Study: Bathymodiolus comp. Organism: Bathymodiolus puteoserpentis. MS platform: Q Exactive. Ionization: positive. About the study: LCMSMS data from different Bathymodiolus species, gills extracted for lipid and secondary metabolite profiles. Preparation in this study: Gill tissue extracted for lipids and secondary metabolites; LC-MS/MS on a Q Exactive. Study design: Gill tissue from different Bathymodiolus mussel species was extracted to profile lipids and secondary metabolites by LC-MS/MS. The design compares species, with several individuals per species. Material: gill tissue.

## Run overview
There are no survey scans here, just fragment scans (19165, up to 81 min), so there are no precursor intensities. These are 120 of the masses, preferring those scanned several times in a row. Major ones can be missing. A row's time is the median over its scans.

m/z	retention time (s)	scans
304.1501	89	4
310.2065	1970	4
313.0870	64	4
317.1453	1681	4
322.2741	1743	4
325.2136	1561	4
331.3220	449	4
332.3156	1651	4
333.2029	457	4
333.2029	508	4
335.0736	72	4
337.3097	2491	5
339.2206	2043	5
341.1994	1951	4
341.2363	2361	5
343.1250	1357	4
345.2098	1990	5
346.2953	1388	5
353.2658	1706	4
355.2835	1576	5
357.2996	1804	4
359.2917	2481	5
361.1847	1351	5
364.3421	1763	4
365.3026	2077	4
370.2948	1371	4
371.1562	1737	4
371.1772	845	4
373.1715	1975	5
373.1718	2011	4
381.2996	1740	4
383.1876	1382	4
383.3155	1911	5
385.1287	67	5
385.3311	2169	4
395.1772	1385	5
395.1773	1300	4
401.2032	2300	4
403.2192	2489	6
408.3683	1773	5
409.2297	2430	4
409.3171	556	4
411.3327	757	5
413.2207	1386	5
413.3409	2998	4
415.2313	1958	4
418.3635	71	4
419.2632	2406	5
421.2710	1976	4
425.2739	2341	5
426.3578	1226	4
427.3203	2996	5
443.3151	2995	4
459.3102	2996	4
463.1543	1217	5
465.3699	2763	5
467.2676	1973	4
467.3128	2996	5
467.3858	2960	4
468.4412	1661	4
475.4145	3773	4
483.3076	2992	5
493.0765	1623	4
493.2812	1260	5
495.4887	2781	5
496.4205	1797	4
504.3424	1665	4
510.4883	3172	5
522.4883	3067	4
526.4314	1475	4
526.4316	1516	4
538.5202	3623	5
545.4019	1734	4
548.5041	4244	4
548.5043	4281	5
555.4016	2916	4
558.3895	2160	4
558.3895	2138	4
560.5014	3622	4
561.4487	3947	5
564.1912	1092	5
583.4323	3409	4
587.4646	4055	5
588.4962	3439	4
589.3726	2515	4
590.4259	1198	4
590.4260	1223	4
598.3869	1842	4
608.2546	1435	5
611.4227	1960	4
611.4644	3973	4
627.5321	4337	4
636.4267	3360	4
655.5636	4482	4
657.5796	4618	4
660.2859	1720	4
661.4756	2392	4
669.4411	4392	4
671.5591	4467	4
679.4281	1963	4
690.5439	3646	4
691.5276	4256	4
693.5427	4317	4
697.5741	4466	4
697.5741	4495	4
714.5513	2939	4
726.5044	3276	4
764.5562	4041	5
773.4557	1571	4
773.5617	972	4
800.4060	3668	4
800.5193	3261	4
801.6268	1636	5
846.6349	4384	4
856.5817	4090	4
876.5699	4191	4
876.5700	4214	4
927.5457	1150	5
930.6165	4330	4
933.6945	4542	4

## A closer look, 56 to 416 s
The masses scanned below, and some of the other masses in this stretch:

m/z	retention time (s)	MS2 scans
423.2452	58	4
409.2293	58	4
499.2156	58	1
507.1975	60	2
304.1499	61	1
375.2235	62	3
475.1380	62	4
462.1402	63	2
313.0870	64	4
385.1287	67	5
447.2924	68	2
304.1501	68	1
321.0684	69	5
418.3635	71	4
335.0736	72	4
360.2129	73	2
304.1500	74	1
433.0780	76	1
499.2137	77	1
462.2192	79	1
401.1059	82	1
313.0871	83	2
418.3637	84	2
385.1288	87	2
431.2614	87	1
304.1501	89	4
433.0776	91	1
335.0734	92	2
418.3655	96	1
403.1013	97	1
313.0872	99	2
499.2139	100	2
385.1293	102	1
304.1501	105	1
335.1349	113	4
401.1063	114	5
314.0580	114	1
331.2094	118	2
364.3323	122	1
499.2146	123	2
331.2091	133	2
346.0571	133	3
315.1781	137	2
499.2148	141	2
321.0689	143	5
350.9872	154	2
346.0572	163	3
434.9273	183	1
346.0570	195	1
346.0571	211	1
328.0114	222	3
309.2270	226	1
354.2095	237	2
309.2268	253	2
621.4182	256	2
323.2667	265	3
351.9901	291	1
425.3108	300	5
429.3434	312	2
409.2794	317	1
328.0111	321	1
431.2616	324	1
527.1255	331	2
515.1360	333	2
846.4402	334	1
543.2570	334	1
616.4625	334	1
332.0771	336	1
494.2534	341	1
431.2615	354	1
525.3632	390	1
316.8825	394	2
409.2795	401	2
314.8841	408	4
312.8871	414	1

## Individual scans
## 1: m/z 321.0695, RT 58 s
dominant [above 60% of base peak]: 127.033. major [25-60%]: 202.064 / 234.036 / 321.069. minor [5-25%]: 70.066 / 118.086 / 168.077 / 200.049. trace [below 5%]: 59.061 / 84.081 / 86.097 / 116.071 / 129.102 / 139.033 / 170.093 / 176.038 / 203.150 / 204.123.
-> C10H17N4O4S2+; most likely C10H16N4O4S2 as [M+H]+. No structure assigned. Class: Carboxylic acids and derivatives.
Ranked candidates for C10H16N4O4S2 [M+H]+:
  0.21 Cn1cnc(SSCC(N)C(=O)O)c1CC(N)C(=O)O (in silico)
  0.79 not listed
Peak formulas, by exact mass:
  m/z 321.069 precursor
  m/z 234.036 C7H12N3O2S2+ loss of C3H5NO2
  m/z 202.064 C7H12N3O2S+
  m/z 200.049 C7H10N3O2S+
  m/z 170.093 C7H12N3O2+
  m/z 168.077 C7H10N3O2+
  m/z 127.033 C5H7N2S+
  m/z 118.086 C5H12NO2+
  m/z 70.066 C4H8N+

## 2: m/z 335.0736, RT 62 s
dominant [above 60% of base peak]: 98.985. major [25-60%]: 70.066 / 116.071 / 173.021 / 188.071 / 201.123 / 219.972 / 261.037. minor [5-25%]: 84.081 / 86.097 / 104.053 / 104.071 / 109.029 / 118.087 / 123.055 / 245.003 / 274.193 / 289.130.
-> Mass differences fit C6H10O5 to 173.021. Low-mass fragments fit 123.055 C6H7N2O+, 118.087 C5H12NO2+, 116.071 C5H10NO2+, 109.029 C6H5O2+, 104.071 C4H10NO2+, 86.097 C5H12N+, 84.081 C5H10N+, 70.066 C4H8N+. Often a marker: 86.097 (leucine or isoleucine immonium), 70.066 (proline immonium); isomers are possible. Formula: undetermined. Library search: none.

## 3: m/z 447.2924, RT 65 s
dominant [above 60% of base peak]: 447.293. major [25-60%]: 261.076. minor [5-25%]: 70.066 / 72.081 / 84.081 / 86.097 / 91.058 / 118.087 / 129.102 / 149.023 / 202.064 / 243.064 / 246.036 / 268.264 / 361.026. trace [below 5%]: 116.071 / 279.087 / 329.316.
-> Low-mass fragments fit 149.023 C8H5O3+, 129.102 C6H13N2O+, 118.087 C5H12NO2+, 116.071 C5H10NO2+, 86.097 C5H12N+, 84.081 C5H10N+, 72.081 C4H10N+, 70.066 C4H8N+. Often a marker: 149.023 (phthalate), 86.097 (leucine or isoleucine immonium), 70.066 (proline immonium); isomers are possible. Formula: undetermined. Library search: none.

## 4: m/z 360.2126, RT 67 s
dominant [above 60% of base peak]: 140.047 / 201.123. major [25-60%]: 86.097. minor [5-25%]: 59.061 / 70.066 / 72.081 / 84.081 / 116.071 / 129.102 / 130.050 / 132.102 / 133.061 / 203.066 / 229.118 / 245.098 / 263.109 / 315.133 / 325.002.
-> Tentatively Leu-Asp-Ile, CCC(C)C(NC(=O)C(CC(=O)O)NC(=O)C(N)CC(C)C)C(=O)O or a related isomer (C16H29N3O6, [M+H]+).
Peak formulas, by exact mass:
  m/z 229.118 C10H17N2O4+
  m/z 203.066 C7H11N2O5+
  m/z 201.123 C9H17N2O3+
  m/z 140.047 C7H8O3+•
  m/z 133.061 C4H9N2O3+
  m/z 132.102 C6H14NO2+
  m/z 130.050 C5H8NO3+
  m/z 129.102 C6H13N2O+
  m/z 116.071 C5H10NO2+
  m/z 86.097 C5H12N+
  m/z 84.081 C5H10N+
  m/z 72.081 C4H10N+
  m/z 70.066 C4H8N+
  m/z 59.061 C2H7N2+

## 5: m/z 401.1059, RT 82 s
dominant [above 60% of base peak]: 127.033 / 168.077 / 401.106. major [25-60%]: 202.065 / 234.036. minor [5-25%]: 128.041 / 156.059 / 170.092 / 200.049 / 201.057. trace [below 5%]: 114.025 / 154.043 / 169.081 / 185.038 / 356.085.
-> C14H21N6O4S2+; most likely C14H20N6O4S2 as [M+H]+. No structure assigned. Class: Carboxylic acids and derivatives.
Ranked candidates for C14H20N6O4S2 [M+H]+:
  0.44 ovothiol A disulfide, Cn1cnc(SSc2ncn(C)c2CC(N)C(=O)O)c1CC(N)C(=O)O
  0.14 Cn1cnc(CC(N)C(=O)O)c1SSc1c(CC(N)C(=O)O)ncn1C
  0.42 not listed
Peak formulas, by exact mass:
  m/z 401.106 precursor
  m/z 234.036 C7H12N3O2S2+
  m/z 202.065 C7H12N3O2S+
  m/z 200.049 C7H10N3O2S+
  m/z 170.092 C7H12N3O2+
  m/z 168.077 C7H10N3O2+
  m/z 156.059 C6H10N3S+
  m/z 127.033 C5H7N2S+

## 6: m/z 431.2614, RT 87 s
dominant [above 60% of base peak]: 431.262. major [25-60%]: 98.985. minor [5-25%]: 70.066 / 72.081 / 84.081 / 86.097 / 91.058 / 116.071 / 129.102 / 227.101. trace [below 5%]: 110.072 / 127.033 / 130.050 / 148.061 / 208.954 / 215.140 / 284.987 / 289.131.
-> Low-mass fragments fit 148.061 C5H10NO4+, 130.050 C5H8NO3+, 129.102 C6H13N2O+, 116.071 C5H10NO2+, 110.072 C5H8N3+, 86.097 C5H12N+, 84.081 C5H10N+, 72.081 C4H10N+, 70.066 C4H8N+. Often a marker: 86.097 (leucine or isoleucine immonium), 84.081 (lysine or pipecolate immonium), 70.066 (proline immonium); isomers are possible. Formula: undetermined. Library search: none.

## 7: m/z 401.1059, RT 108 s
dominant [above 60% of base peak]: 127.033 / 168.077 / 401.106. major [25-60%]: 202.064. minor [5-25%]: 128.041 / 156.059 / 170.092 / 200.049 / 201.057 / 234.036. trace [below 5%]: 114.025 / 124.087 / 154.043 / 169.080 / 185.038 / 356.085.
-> C14H21N6O4S2+; most likely C14H20N6O4S2 as [M+H]+. No structure assigned. Class: Carboxylic acids and derivatives.
Ranked candidates for C14H20N6O4S2 [M+H]+:
  0.44 ovothiol A disulfide, Cn1cnc(SSc2ncn(C)c2CC(N)C(=O)O)c1CC(N)C(=O)O
  0.14 Cn1cnc(CC(N)C(=O)O)c1SSc1c(CC(N)C(=O)O)ncn1C
  0.42 not listed
Peak formulas, by exact mass:
  m/z 401.106 precursor
  m/z 234.036 C7H12N3O2S2+
  m/z 202.064 C7H12N3O2S+
  m/z 200.049 C7H10N3O2S+
  m/z 170.092 C7H12N3O2+
  m/z 168.077 C7H10N3O2+
  m/z 156.059 C6H10N3S+
  m/z 127.033 C5H7N2S+

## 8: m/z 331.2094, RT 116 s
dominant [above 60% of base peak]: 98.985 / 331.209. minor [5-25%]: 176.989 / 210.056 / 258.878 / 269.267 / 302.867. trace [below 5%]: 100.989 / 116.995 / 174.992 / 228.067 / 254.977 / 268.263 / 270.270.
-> C15H32NaO6+; most likely C15H32O6 as [M+Na]+. No structure assigned. Another ion of the same compound would help confirm this.

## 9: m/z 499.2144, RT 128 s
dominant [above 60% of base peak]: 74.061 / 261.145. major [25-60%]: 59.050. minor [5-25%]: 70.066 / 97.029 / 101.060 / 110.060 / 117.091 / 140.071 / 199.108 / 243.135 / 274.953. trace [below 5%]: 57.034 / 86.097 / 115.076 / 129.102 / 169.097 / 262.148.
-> Low-mass fragments fit 140.071 C7H10NO2+, 117.091 C6H13O2+, 110.060 C6H8NO+, 101.060 C5H9O2+, 97.029 C5H5O2+, 74.061 C3H8NO+, 70.066 C4H8N+. Formula: undetermined. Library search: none.

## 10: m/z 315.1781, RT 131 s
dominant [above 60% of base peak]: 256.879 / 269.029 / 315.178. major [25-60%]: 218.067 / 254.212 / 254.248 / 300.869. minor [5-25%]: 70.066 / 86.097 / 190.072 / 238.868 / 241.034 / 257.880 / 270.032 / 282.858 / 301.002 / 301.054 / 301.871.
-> Low-mass fragments fit 86.097 C5H12N+, 70.066 C4H8N+. Formula: undetermined. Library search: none.

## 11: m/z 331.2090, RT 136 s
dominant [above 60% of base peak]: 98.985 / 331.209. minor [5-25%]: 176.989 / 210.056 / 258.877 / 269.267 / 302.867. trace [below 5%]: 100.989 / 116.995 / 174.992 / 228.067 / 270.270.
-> C15H32NaO6+; most likely C15H32O6 as [M+Na]+. No structure assigned. Class: Organooxygen compounds. Another ion of the same compound would help confirm this.

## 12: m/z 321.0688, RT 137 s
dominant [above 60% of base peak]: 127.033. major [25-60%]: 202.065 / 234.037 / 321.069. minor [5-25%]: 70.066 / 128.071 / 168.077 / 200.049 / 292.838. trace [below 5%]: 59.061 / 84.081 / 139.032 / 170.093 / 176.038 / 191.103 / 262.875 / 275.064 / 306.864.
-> C10H17N4O4S2+; most likely C10H16N4O4S2 as [M+H]+. No structure assigned. Class: Carboxylic acids and derivatives.
Ranked candidates for C10H16N4O4S2 [M+H]+:
  0.21 Cn1cnc(SSCC(N)C(=O)O)c1CC(N)C(=O)O (in silico)
  0.79 not listed
Peak formulas, by exact mass:
  m/z 321.069 precursor
  m/z 234.037 C7H12N3O2S2+ loss of C3H5NO2
  m/z 202.065 C7H12N3O2S+
  m/z 200.049 C7H10N3O2S+
  m/z 191.103 C7H15N2O4+
  m/z 176.038 C6H10NO3S+
  m/z 170.093 C7H12N3O2+
  m/z 168.077 C7H10N3O2+
  m/z 128.071 C6H10NO2+
  m/z 127.033 C5H7N2S+
  m/z 70.066 C4H8N+

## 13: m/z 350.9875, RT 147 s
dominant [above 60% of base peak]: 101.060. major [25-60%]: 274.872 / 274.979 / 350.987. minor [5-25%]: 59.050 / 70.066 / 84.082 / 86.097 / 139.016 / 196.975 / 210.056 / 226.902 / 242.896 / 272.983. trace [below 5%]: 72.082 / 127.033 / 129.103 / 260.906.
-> Low-mass fragments fit 101.060 C5H9O2+, 86.097 C5H12N+, 84.082 C5H10N+, 70.066 C4H8N+. Formula: undetermined. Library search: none.

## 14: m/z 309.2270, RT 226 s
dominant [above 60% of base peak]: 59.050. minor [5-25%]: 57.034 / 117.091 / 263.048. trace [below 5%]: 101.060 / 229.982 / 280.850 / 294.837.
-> C15H33O6+; most likely C15H32O6 as [M+H]+. No structure assigned. Class: Organooxygen compounds.
Ranked candidates for C15H32O6 [M+H]+:
  0.28 PPG (5), CC(O)COC(C)COC(C)COC(C)COC(C)CO
  0.08 CC(O)COCC(C)OC(C)COCC(C)OC(C)CO
  0.04 CC(O)COC(C)COCC(C)OCC(C)OCC(C)O
  0.03 OCCCOCCCOCCCOCCCOCCCO
  0.57 not listed
Peak formulas, by exact mass:
  m/z 117.091 C6H13O2+
  m/z 59.050 C3H7O+
  m/z 57.034 C3H5O+

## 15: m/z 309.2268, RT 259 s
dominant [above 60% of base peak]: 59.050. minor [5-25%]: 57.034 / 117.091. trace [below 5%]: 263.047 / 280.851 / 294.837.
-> C15H33O6+; most likely C15H32O6 as [M+H]+. No structure assigned. Class: Organooxygen compounds.
Ranked candidates for C15H32O6 [M+H]+:
  0.28 PPG (5), CC(O)COC(C)COC(C)COC(C)COC(C)CO
  0.08 CC(O)COCC(C)OC(C)COCC(C)OC(C)CO
  0.04 CC(O)COC(C)COCC(C)OCC(C)OCC(C)O
  0.03 OCCCOCCCOCCCOCCCOCCCO
  0.57 not listed
Peak formulas, by exact mass:
  m/z 117.091 C6H13O2+
  m/z 59.050 C3H7O+
  m/z 57.034 C3H5O+

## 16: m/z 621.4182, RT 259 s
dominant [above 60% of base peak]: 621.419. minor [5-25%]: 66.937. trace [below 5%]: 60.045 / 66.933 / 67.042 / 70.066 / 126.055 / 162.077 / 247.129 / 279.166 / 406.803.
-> Low-mass fragments fit 162.077 C6H12NO4+, 126.055 C6H8NO2+. Formula: undetermined. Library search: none.

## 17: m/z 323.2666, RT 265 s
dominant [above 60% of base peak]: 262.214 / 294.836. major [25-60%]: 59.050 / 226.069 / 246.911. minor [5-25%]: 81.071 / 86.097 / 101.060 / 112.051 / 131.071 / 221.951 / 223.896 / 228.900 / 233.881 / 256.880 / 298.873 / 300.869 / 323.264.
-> Best ion formula, uncertain: C17H36N2NaO2+. Some main peaks are unassigned, so the spectrum may be mixed.

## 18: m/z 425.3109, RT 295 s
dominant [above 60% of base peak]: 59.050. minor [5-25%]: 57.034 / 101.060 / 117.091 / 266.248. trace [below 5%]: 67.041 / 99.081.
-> Likely PPG (7), CC(O)COC(C)COC(C)COC(C)COC(C)COC(C)COC(C)CO (C21H44O8, [M+H]+). Class: Organooxygen compounds.
Ranked candidates for C21H44O8 [M+H]+:
  0.72 PPG (7), CC(O)COC(C)COC(C)COC(C)COC(C)COC(C)COC(C)CO
  0.28 not listed
Peak formulas, by exact mass:
  m/z 117.091 C6H13O2+
  m/z 101.060 C5H9O2+
  m/z 59.050 C3H7O+
  m/z 57.034 C3H5O+

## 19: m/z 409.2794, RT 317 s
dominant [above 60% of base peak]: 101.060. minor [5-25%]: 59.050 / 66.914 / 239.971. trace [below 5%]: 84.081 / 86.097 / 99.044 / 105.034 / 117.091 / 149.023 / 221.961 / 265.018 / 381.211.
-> The ion is C20H41O8+.
Ranked candidates for C20H40O8 [M+H]+:
  0.11 CC(=O)OCC(C)OCC(C)OCC(C)OCC(C)OCC(C)OCC(C)O (in silico)
  0.08 CC(=O)OC(C)COC(C)COC(C)COC(C)COC(C)COC(C)CO (in silico)
  0.81 not listed
Peak formulas, by exact mass:
  m/z 101.060 C5H9O2+
  m/z 59.050 C3H7O+

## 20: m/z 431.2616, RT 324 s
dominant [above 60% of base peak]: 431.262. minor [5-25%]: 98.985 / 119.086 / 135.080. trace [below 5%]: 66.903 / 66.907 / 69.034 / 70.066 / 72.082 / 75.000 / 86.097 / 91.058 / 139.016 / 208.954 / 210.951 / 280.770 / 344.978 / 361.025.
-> The ion is C20H40NaO8+. Another ion of the same compound would help confirm this.
Peak formulas, by exact mass:
  m/z 431.262 precursor
  m/z 135.080 C9H11O+
  m/z 119.086 C9H11+

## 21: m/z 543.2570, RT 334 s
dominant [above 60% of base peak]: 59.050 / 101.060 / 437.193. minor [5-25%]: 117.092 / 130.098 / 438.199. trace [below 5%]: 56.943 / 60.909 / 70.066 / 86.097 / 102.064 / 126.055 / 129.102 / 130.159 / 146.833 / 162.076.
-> Low-mass fragments fit 130.098 C5H12N3O+, 117.092 C6H13O2+, 101.060 C5H9O2+. Formula: undetermined. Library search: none.

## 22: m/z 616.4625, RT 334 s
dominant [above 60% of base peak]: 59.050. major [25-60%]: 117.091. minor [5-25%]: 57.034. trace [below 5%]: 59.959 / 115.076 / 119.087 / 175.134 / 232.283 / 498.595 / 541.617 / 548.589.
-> Tentatively PPG (10), CC(O)COC(C)COC(C)COC(C)COC(C)COC(C)COC(C)COC(C)COC(C)COC(C)CO (C30H62O11, [M+NH4]+). Class: Organooxygen compounds.
Ranked candidates for C30H62O11 [M+NH4]+:
  0.58 PPG (10), CC(O)COC(C)COC(C)COC(C)COC(C)COC(C)COC(C)COC(C)COC(C)COC(C)CO
  0.06 CC(O)COC(C)COC(C)COC(C)COC(C)COCC(C)OCC(C)OCC(C)OCC(C)OCC(C)O
  0.36 not listed
Peak formulas, by exact mass:
  m/z 175.134 C9H19O3+
  m/z 117.091 C6H13O2+
  m/z 59.050 C3H7O+
  m/z 57.034 C3H5O+

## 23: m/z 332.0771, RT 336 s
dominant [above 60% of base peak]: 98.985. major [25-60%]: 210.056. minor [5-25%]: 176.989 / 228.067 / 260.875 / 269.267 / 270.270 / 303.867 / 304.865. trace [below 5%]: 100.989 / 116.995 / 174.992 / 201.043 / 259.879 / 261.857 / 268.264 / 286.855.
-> Ranked ion formulas (unconfirmed): C11H19NNaO7S+ 0.11. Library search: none.

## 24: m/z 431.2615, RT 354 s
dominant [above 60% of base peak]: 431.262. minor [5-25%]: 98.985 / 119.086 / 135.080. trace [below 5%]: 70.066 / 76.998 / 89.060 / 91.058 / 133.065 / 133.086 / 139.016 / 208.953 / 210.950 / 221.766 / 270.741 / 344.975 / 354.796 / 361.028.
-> The ion is C20H40NaO8+. Another ion of the same compound would help confirm this.
Peak formulas, by exact mass:
  m/z 431.262 precursor
  m/z 135.080 C9H11O+
  m/z 133.065 C9H9O+
  m/z 119.086 C9H11+
  m/z 89.060 C4H9O2+

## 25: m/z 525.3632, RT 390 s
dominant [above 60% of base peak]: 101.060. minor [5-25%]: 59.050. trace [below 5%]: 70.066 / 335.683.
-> Best ion formula, uncertain: C26H53O10+.
Ranked candidates for C26H52O10 [M+H]+:
  0.29 CC(=O)OCCCOCCCOCCCOCCCOCCCOCCCOCCCOCCCO
  0.71 not listed
Peak formulas, by exact mass:
  m/z 101.060 C5H9O2+
  m/z 59.050 C3H7O+

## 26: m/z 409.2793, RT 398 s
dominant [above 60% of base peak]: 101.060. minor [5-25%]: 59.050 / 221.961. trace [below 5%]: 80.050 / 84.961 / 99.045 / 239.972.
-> The ion is C20H41O8+.
Ranked candidates for C20H40O8 [M+H]+:
  0.11 CC(=O)OCC(C)OCC(C)OCC(C)OCC(C)OCC(C)OCC(C)O (in silico)
  0.08 CC(=O)OC(C)COC(C)COC(C)COC(C)COC(C)COC(C)CO (in silico)
  0.81 not listed
Peak formulas, by exact mass:
  m/z 101.060 C5H9O2+
  m/z 59.050 C3H7O+

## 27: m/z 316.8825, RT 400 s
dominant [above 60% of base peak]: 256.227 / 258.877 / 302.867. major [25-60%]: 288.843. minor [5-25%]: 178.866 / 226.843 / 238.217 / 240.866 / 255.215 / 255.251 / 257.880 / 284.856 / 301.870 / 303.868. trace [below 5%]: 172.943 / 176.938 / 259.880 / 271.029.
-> Likely inorganic or metal-containing ion.

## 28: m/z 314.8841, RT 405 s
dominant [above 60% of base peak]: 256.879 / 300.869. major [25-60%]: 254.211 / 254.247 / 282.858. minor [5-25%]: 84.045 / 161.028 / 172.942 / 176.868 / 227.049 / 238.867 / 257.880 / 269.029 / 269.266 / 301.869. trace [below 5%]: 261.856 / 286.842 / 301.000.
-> Likely inorganic or metal-containing ion.

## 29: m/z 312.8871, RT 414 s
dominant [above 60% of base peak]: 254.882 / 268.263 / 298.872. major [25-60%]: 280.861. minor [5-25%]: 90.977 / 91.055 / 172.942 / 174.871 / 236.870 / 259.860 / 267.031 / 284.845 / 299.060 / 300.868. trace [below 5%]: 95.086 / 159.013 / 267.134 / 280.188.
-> Likely inorganic or metal-containing ion.

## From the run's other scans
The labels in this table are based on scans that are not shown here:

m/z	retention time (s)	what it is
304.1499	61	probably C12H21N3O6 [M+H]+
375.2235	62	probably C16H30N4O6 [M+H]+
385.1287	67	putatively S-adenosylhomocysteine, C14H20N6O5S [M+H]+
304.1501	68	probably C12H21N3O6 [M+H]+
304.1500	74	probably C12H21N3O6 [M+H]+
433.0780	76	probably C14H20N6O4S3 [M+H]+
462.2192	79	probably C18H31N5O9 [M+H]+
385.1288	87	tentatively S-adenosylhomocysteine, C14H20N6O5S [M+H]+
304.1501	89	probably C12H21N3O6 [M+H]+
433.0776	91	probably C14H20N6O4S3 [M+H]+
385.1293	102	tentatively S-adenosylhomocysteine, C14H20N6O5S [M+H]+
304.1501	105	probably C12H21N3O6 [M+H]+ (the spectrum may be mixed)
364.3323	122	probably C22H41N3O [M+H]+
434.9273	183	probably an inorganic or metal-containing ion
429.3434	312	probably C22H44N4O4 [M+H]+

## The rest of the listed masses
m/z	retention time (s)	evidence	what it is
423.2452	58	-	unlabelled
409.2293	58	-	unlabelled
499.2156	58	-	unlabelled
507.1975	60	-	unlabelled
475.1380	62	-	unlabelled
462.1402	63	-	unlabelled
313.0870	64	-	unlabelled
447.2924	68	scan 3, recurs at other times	unlabelled (perhaps background, or a peak's tail)
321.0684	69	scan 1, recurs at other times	probably C10H16N4O4S2 [M+H]+ (perhaps background, or a peak's tail)
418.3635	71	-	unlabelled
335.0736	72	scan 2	unlabelled
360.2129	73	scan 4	tentatively Leu-Asp-Ile or an isomer, C16H29N3O6 [M+H]+
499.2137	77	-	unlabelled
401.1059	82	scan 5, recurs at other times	probably C14H20N6O4S2 [M+H]+ (perhaps background, or a peak's tail)
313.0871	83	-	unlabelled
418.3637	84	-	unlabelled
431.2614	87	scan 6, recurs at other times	unlabelled (perhaps background, or a peak's tail)
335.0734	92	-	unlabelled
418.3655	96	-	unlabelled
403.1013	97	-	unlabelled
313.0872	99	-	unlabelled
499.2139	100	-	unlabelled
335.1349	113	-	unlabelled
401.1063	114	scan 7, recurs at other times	probably C14H20N6O4S2 [M+H]+ (perhaps background, or a peak's tail)
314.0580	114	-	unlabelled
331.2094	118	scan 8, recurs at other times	probably C15H32O6 [M+Na]+ (perhaps background, or a peak's tail)
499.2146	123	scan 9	unlabelled
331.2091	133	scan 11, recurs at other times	probably C15H32O6 [M+Na]+ (perhaps background, or a peak's tail)
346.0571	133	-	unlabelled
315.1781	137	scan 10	unlabelled
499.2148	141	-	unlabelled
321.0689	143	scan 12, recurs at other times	probably C10H16N4O4S2 [M+H]+ (perhaps background, or a peak's tail)
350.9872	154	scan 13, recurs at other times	unlabelled (perhaps background, or a peak's tail)
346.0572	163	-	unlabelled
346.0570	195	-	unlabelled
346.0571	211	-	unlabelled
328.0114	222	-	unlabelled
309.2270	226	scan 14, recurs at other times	probably C15H32O6 [M+H]+ (perhaps background, or a peak's tail)
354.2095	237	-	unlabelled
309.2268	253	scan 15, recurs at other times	probably C15H32O6 [M+H]+ (perhaps background, or a peak's tail)
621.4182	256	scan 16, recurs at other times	unlabelled (perhaps background, or a peak's tail)
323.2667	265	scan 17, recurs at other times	tentatively C17H36N2NaO2+ (the spectrum may be mixed) (perhaps background, or a peak's tail)
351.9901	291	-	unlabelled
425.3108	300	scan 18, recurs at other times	likely PPG (7), C21H44O8 [M+H]+, usually a lab contaminant (perhaps background, or a peak's tail)
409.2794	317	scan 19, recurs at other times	C20H41O8+ (perhaps background, or a peak's tail)
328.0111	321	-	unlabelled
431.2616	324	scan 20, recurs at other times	probably C20H40NaO8+ (perhaps background, or a peak's tail)
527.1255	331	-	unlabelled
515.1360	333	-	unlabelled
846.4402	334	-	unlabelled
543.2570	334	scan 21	unlabelled
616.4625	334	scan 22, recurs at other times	tentatively PPG (10), C30H62O11 [M+NH4]+, usually a lab contaminant (perhaps background, or a peak's tail)
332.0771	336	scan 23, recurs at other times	unlabelled (perhaps background, or a peak's tail)
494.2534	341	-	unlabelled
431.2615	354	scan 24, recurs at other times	probably C20H40NaO8+ (perhaps background, or a peak's tail)
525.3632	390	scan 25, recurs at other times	tentatively C26H53O10+ (perhaps background, or a peak's tail)
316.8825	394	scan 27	probably an inorganic or metal-containing ion
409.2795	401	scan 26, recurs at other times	C20H41O8+ (perhaps background, or a peak's tail)
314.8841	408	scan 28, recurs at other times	probably an inorganic or metal-containing ion (perhaps background, or a peak's tail)
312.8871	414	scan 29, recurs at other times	probably an inorganic or metal-containing ion (perhaps background, or a peak's tail)